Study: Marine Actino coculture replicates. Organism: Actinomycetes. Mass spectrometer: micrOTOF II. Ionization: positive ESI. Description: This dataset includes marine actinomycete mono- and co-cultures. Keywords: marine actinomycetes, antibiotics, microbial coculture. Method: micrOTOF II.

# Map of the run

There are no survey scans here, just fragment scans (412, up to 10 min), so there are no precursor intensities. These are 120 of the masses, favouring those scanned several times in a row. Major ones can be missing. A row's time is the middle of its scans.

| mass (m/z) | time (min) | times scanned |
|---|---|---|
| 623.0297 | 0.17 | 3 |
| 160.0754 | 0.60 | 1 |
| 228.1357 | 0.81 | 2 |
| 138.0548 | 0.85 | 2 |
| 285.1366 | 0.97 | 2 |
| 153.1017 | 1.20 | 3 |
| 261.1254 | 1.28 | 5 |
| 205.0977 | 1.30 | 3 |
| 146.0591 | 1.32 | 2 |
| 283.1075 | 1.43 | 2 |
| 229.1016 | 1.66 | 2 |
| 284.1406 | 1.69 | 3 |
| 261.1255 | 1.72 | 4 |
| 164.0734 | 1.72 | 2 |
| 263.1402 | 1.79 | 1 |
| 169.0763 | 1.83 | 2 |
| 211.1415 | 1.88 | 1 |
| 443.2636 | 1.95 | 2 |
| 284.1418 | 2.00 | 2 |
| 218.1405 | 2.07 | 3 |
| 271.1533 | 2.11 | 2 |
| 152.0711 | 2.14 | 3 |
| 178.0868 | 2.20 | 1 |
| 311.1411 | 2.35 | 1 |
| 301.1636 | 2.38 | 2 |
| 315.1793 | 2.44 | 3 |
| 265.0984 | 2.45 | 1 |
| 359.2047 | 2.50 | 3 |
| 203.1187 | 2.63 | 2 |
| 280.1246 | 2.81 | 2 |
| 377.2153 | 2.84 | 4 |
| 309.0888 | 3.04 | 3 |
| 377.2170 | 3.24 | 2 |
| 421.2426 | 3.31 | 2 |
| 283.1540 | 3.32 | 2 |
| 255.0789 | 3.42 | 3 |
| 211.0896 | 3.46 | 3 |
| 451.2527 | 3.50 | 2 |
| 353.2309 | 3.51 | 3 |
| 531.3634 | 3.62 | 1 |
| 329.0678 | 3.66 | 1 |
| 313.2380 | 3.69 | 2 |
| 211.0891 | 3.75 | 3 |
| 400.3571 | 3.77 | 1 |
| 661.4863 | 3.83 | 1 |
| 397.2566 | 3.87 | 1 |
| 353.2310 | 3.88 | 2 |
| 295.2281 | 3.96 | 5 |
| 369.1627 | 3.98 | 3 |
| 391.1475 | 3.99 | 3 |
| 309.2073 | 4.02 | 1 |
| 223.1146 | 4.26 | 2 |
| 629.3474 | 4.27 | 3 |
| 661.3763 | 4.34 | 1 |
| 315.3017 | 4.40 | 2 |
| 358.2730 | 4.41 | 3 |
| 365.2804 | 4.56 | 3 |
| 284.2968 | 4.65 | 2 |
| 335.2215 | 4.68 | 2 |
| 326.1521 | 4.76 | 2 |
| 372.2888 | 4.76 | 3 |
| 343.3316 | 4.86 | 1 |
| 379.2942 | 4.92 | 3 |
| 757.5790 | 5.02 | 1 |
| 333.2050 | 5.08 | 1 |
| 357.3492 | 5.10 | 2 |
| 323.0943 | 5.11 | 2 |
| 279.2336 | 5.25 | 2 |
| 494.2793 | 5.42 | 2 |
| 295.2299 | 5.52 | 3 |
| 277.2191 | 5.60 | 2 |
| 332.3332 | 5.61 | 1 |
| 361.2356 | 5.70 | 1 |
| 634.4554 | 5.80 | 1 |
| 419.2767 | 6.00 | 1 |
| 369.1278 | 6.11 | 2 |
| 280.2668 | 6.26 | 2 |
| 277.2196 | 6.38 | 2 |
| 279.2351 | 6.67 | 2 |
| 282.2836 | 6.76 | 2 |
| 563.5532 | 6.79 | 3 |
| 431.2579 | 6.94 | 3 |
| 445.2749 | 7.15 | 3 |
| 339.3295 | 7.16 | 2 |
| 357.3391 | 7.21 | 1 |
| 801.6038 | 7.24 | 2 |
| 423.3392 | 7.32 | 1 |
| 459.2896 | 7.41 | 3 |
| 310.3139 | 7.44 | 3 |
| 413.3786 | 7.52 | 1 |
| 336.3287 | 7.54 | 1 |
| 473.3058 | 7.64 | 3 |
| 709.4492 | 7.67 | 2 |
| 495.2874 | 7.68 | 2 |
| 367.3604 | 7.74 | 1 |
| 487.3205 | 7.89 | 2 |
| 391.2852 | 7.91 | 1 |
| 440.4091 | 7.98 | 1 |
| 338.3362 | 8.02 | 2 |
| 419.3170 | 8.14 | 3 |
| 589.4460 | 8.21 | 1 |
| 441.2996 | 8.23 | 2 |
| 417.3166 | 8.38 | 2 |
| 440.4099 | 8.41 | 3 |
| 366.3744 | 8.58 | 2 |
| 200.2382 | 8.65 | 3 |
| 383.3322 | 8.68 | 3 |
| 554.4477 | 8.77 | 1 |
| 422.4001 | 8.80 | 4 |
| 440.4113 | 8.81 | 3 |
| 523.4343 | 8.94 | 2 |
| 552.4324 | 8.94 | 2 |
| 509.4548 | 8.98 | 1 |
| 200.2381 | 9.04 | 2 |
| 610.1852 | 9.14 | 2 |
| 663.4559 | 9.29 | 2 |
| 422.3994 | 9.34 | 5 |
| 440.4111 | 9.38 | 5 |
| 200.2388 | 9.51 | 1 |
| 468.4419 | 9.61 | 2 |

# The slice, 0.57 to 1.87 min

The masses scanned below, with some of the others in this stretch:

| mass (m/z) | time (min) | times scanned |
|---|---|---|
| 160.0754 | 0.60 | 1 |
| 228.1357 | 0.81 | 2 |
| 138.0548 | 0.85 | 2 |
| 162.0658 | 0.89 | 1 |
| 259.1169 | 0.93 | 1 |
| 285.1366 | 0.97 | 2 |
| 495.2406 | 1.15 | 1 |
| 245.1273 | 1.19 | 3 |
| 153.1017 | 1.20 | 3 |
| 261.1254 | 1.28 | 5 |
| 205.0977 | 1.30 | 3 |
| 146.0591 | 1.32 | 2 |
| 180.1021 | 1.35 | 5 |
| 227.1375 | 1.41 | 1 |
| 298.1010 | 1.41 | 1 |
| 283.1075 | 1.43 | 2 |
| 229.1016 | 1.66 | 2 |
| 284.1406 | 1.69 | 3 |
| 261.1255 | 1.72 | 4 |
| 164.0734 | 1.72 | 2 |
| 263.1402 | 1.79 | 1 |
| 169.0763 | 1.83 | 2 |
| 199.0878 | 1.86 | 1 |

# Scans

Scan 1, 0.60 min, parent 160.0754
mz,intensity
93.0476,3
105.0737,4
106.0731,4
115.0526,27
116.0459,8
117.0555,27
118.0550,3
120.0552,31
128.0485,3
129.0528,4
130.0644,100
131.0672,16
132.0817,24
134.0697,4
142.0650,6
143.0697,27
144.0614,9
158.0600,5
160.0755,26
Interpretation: [M+H]+ of C10H9NO; best candidate, uncertain: quinolin-4-ylmethanol, OCc1ccnc2ccccc12. Confidence 0.57. Class: Quinolines and derivatives.
Possible structures for C10H9NO [M+H]+ (probability): quinolin-4-ylmethanol, OCc1ccnc2ccccc12 0.57 | none of these 0.43

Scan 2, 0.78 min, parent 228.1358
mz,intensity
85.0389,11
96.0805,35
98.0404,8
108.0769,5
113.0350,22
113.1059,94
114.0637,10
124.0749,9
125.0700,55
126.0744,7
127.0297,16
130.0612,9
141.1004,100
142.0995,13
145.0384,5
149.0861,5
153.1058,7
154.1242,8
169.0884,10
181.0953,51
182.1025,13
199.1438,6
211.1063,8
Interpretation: Tentative composition C10H18N3O3+. This spectrum alone may not be enough to confirm it. Confidence 0.55.
Possible structures for C10H17N3O3 [M+H]+ (probability): Cordycedipeptide A, CCC(C)C1NC(=O)C(CC(N)=O)NC1=O 0.17 | CC(C)CC1NC(=O)C(CC(N)=O)NC1=O 0.08 | none of these 0.75

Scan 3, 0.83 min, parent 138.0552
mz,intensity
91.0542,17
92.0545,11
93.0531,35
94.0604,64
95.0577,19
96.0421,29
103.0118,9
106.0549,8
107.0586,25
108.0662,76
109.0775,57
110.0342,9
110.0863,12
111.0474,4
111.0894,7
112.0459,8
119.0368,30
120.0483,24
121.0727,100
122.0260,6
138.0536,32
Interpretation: Ion formula C7H8NO2+; adduct and structure open. Much of the strong signal is not assigned to this ion.

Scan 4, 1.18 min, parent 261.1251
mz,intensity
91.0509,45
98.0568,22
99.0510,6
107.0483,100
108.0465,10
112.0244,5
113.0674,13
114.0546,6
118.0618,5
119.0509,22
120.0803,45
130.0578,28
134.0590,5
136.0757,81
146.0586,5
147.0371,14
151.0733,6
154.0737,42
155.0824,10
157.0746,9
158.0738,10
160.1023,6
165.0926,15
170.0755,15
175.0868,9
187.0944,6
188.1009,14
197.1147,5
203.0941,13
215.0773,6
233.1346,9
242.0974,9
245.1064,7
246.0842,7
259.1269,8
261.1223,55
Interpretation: [M+H]+ of C14H16N2O3; a weak lead is cyclo(tyrosyl-prolyl), O=C1NC(Cc2ccc(O)cc2)C(=O)N2CCCC12 or something close to it. Confidence 0.56. Class: Carboxylic acids and derivatives.

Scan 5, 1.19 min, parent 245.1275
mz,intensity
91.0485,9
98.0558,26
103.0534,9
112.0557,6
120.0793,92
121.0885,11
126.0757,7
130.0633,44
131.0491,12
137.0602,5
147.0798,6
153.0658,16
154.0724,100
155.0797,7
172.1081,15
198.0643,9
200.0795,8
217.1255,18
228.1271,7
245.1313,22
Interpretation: Likely cyclo(L-Phe-D-Pro), O=C1NC(Cc2ccccc2)C(=O)N2CCCC12 or a close isomer (C14H16N2O2, [M+H]+). Confidence 0.74.

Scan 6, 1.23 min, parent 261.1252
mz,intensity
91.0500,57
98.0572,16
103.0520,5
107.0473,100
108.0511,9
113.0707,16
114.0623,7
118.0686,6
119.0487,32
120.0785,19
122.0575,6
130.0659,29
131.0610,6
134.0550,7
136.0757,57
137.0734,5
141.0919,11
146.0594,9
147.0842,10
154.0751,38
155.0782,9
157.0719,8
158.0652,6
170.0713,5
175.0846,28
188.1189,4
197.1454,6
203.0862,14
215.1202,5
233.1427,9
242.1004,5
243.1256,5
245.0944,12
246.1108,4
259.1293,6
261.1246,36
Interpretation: Likely cyclo(tyrosyl-prolyl), O=C1NC(Cc2ccc(O)cc2)C(=O)N2CCCC12 or a close isomer (C14H16N2O3, [M+H]+). Confidence 0.76. Class: Carboxylic acids and derivatives.
Possible structures for C14H16N2O3 [M+H]+ (probability): cyclo(tyrosyl-prolyl), O=C1NC(Cc2ccc(O)cc2)C(=O)N2CCCC12 0.36 | none of these 0.64

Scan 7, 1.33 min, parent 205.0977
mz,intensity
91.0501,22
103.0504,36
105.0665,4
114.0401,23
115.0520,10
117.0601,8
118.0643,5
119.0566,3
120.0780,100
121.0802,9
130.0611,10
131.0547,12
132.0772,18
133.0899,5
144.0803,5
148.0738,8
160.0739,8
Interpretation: Tentative composition C11H13N2O2+. This scan alone may not settle the call. Much of the strong signal is not assigned to this ion.

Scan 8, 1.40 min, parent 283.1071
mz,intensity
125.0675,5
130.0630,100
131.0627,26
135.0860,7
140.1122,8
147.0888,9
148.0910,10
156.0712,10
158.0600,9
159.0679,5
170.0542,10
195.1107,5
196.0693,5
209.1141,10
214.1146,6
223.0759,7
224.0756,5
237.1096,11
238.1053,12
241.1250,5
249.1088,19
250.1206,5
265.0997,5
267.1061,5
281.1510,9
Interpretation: Likely cyclo(tyrosyl-prolyl), O=C1NC(Cc2ccc(O)cc2)C(=O)N2CCCC12 or a close isomer (C14H16N2O3, [M+Na]+). Confidence 0.85. Class: Carboxylic acids and derivatives. Another ion of the same compound would help confirm this.

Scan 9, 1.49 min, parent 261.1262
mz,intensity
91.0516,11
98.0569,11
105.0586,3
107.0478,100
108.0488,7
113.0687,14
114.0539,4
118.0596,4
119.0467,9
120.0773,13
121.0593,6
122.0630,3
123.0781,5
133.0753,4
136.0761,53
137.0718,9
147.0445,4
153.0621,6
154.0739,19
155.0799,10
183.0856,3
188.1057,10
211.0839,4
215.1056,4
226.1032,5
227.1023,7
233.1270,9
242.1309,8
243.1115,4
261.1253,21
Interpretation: Likely cyclo(tyrosyl-prolyl), O=C1NC(Cc2ccc(O)cc2)C(=O)N2CCCC12 or a close isomer (C14H16N2O3, [M+H]+). Confidence 0.88. Class: Carboxylic acids and derivatives.

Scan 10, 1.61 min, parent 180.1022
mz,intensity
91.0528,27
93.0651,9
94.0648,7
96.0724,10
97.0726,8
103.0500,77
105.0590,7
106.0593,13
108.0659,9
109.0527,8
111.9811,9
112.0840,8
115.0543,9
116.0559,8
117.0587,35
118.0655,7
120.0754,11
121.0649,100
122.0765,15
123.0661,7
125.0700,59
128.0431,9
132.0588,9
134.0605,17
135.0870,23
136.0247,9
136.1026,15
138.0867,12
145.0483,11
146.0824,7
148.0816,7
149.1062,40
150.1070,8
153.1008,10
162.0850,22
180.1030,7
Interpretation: Fragment formulas: 121.0649 C8H9O+, 91.0528 C7H7+. Ion formula C10H14NO2+; adduct and structure open. Much of the strong signal is not assigned to this ion.

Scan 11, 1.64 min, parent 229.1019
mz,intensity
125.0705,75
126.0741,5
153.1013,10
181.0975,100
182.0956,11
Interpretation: Assigned ions: 181.0975 C9H13N2O2+, 153.1013 C8H13N2O+, 125.0705 C6H9N2O+. [M+H]+ of C10H16N2O2S; a weak lead is cyclo(methionylpropyl), CSCCC1NC(=O)C2CCCN2C1=O or something close to it. Confidence 0.59.

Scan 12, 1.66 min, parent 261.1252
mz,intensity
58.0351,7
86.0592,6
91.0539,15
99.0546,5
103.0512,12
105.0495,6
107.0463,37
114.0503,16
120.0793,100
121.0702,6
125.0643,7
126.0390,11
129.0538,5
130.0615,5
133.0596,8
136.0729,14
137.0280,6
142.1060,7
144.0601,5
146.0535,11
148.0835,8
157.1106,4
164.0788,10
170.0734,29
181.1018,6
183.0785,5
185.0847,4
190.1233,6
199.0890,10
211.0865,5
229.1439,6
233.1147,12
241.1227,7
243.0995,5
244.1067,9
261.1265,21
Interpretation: Likely cyclo(tyrosyl-prolyl), O=C1NC(Cc2ccc(O)cc2)C(=O)N2CCCC12 or a close isomer (C14H16N2O3, [M+H]+). Confidence 0.85. Class: Carboxylic acids and derivatives. This scan alone may not settle the call.

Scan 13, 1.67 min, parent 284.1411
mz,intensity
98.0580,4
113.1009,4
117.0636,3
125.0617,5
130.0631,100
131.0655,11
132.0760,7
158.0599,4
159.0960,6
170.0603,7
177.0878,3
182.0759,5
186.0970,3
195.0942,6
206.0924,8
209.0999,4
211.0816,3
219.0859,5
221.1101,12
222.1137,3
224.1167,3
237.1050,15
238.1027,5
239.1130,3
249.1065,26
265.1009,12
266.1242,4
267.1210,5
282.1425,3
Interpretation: Assigned ions: 206.0924 C10H12N3O2+, 132.0760 C4H10N3O2+. Tentative composition C16H18N3O2+. Much of the strong signal is not assigned to this ion.

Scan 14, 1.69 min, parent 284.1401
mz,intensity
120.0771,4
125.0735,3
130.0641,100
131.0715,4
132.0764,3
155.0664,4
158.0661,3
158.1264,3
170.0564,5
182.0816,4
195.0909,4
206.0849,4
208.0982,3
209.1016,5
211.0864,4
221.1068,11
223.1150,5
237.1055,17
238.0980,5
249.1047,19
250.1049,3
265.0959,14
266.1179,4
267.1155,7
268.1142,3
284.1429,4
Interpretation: Assigned ions: 267.1155 C16H15N2O2+, 249.1047 C16H13N2O+, 238.0980 C14H12N3O+, 221.1068 C15H13N2+, 130.0641 C9H8N+, 120.0771 C3H10N3O2+. [M+H]+ of C16H17N3O2; a weak lead is cyclo(L-Trp-L-Pro), O=C1NC(Cc2c[nH]c3ccccc23)C(=O)N2CCCC12 or something close to it. Confidence 0.56.

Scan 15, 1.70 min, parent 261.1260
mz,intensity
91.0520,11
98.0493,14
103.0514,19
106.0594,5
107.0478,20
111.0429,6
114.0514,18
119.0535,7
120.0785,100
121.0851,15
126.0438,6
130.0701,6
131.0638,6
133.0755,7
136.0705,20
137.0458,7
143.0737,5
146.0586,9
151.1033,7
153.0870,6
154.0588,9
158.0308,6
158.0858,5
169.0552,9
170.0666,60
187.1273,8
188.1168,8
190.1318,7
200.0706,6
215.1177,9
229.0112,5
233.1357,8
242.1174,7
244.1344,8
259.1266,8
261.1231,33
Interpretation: Tentative composition C14H17N2O3+. Confidence 0.84. Class: Carboxylic acids and derivatives. This scan alone may not settle the call.

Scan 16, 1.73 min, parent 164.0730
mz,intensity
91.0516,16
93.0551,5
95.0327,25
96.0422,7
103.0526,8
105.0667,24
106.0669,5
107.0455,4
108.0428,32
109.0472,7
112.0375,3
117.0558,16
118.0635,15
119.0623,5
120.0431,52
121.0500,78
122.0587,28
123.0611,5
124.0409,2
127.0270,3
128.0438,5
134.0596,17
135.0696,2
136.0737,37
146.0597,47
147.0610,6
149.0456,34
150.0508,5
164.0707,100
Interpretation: Fragment formulas: 146.0597 C9H8NO+, 122.0587 C7H8NO+, 120.0431 C7H6NO+, 108.0428 C6H6NO+. C9H10NO2+; most likely C9H9NO2 as [M+H]+. No structure assigned. Confidence 0.93.
Possible structures for C9H9NO2 [M+H]+ (probability): 3,4-dihydro-2H-quinolizine-1,6-dione, O=C1CCCn2c1cccc2=O 0.18 | 3-hydroxy-5-methyl-5,6-dihydrocyclopenta[b]pyridin-7-one, CC1CC(=O)c2ncc(O)cc21 0.14 | none of these 0.68

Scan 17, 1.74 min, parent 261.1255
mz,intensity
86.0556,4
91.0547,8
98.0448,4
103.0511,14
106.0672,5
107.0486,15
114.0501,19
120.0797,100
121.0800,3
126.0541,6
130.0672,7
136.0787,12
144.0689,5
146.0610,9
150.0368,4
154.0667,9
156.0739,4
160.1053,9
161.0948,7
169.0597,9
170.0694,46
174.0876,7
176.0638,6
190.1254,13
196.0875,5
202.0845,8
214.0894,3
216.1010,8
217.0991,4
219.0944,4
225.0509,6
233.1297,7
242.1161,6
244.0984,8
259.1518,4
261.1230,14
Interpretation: Assigned ions: 120.0797 C8H10N+, 107.0486 C7H7O+. [M+H]+ of C14H16N2O3; a weak lead is cyclo(Phe-4-Hyp), O=C1C(Cc2ccccc2)N=C(O)C2CC(O)CN12 or something close to it. Confidence 0.56. Class: Carboxylic acids and derivatives.
Possible structures for C14H16N2O3 [M+H]+ (probability): cyclo(Phe-4-Hyp), O=C1C(Cc2ccccc2)N=C(O)C2CC(O)CN12 0.45 | cyclo(-L-Phe-D-6-Hyp), O=C1C(Cc2ccccc2)N=C(O)C2(O)CCCN12 0.03 | none of these 0.52

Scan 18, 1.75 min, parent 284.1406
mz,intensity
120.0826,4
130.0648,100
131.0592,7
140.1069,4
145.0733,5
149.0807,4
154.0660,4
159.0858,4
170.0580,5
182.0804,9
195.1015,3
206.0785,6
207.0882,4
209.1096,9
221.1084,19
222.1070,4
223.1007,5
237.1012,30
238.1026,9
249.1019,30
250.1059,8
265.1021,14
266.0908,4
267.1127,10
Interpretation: [M+H]+ of C16H17N3O2; a weak lead is cyclo(L-Trp-L-Pro), O=C1NC(Cc2c[nH]c3ccccc23)C(=O)N2CCCC12 or something close to it. Confidence 0.56.

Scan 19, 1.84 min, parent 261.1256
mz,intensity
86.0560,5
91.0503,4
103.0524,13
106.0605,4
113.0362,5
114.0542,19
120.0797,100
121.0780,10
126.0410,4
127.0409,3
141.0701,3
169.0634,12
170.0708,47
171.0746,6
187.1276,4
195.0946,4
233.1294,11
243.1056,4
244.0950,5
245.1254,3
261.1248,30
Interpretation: Likely cyclo(Phe-4-Hyp), O=C1C(Cc2ccccc2)N=C(O)C2CC(O)CN12 (C14H16N2O3, [M+H]+). Confidence 0.76. Class: Carboxylic acids and derivatives.
Possible structures for C14H16N2O3 [M+H]+ (probability): cyclo(Phe-4-Hyp), O=C1C(Cc2ccccc2)N=C(O)C2CC(O)CN12 0.76 | cyclo(-L-Phe-D-6-Hyp), O=C1C(Cc2ccccc2)N=C(O)C2(O)CCCN12 0.05 | none of these 0.19

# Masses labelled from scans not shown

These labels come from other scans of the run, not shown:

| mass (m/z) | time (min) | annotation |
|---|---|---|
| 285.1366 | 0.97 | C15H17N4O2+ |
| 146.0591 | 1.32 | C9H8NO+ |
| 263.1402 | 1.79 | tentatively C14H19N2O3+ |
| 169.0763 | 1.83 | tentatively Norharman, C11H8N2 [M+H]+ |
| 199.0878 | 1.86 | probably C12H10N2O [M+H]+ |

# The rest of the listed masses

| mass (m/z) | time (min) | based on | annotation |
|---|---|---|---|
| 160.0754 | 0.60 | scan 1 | tentatively quinolin-4-ylmethanol, C10H9NO [M+H]+ |
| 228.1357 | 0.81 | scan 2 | tentatively C10H18N3O3+ |
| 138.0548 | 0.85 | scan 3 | probably C7H8NO2+ (the spectrum may be mixed) |
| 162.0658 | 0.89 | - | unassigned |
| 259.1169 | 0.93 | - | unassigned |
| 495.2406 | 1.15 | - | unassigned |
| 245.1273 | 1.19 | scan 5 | likely cyclo(L-Phe-D-Pro) or an isomer, C14H16N2O2 [M+H]+ |
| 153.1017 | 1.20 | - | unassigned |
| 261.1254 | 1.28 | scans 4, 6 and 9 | likely cyclo(tyrosyl-prolyl) or an isomer, C14H16N2O3 [M+H]+ |
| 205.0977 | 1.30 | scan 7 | tentatively C11H13N2O2+ (the spectrum may be mixed) |
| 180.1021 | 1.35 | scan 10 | probably C10H14NO2+ (the spectrum may be mixed) |
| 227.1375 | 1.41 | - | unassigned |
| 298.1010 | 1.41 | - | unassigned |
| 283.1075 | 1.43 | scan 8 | likely cyclo(tyrosyl-prolyl) or an isomer, C14H16N2O3 [M+Na]+ |
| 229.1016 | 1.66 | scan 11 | tentatively cyclo(methionylpropyl) or an isomer, C10H16N2O2S [M+H]+ |
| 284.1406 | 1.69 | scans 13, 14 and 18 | tentatively cyclo(L-Trp-L-Pro) or an isomer, C16H17N3O2 [M+H]+ |
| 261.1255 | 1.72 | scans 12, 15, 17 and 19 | likely cyclo(tyrosyl-prolyl) or an isomer, C14H16N2O3 [M+H]+ |
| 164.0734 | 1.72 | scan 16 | probably C9H9NO2 [M+H]+ |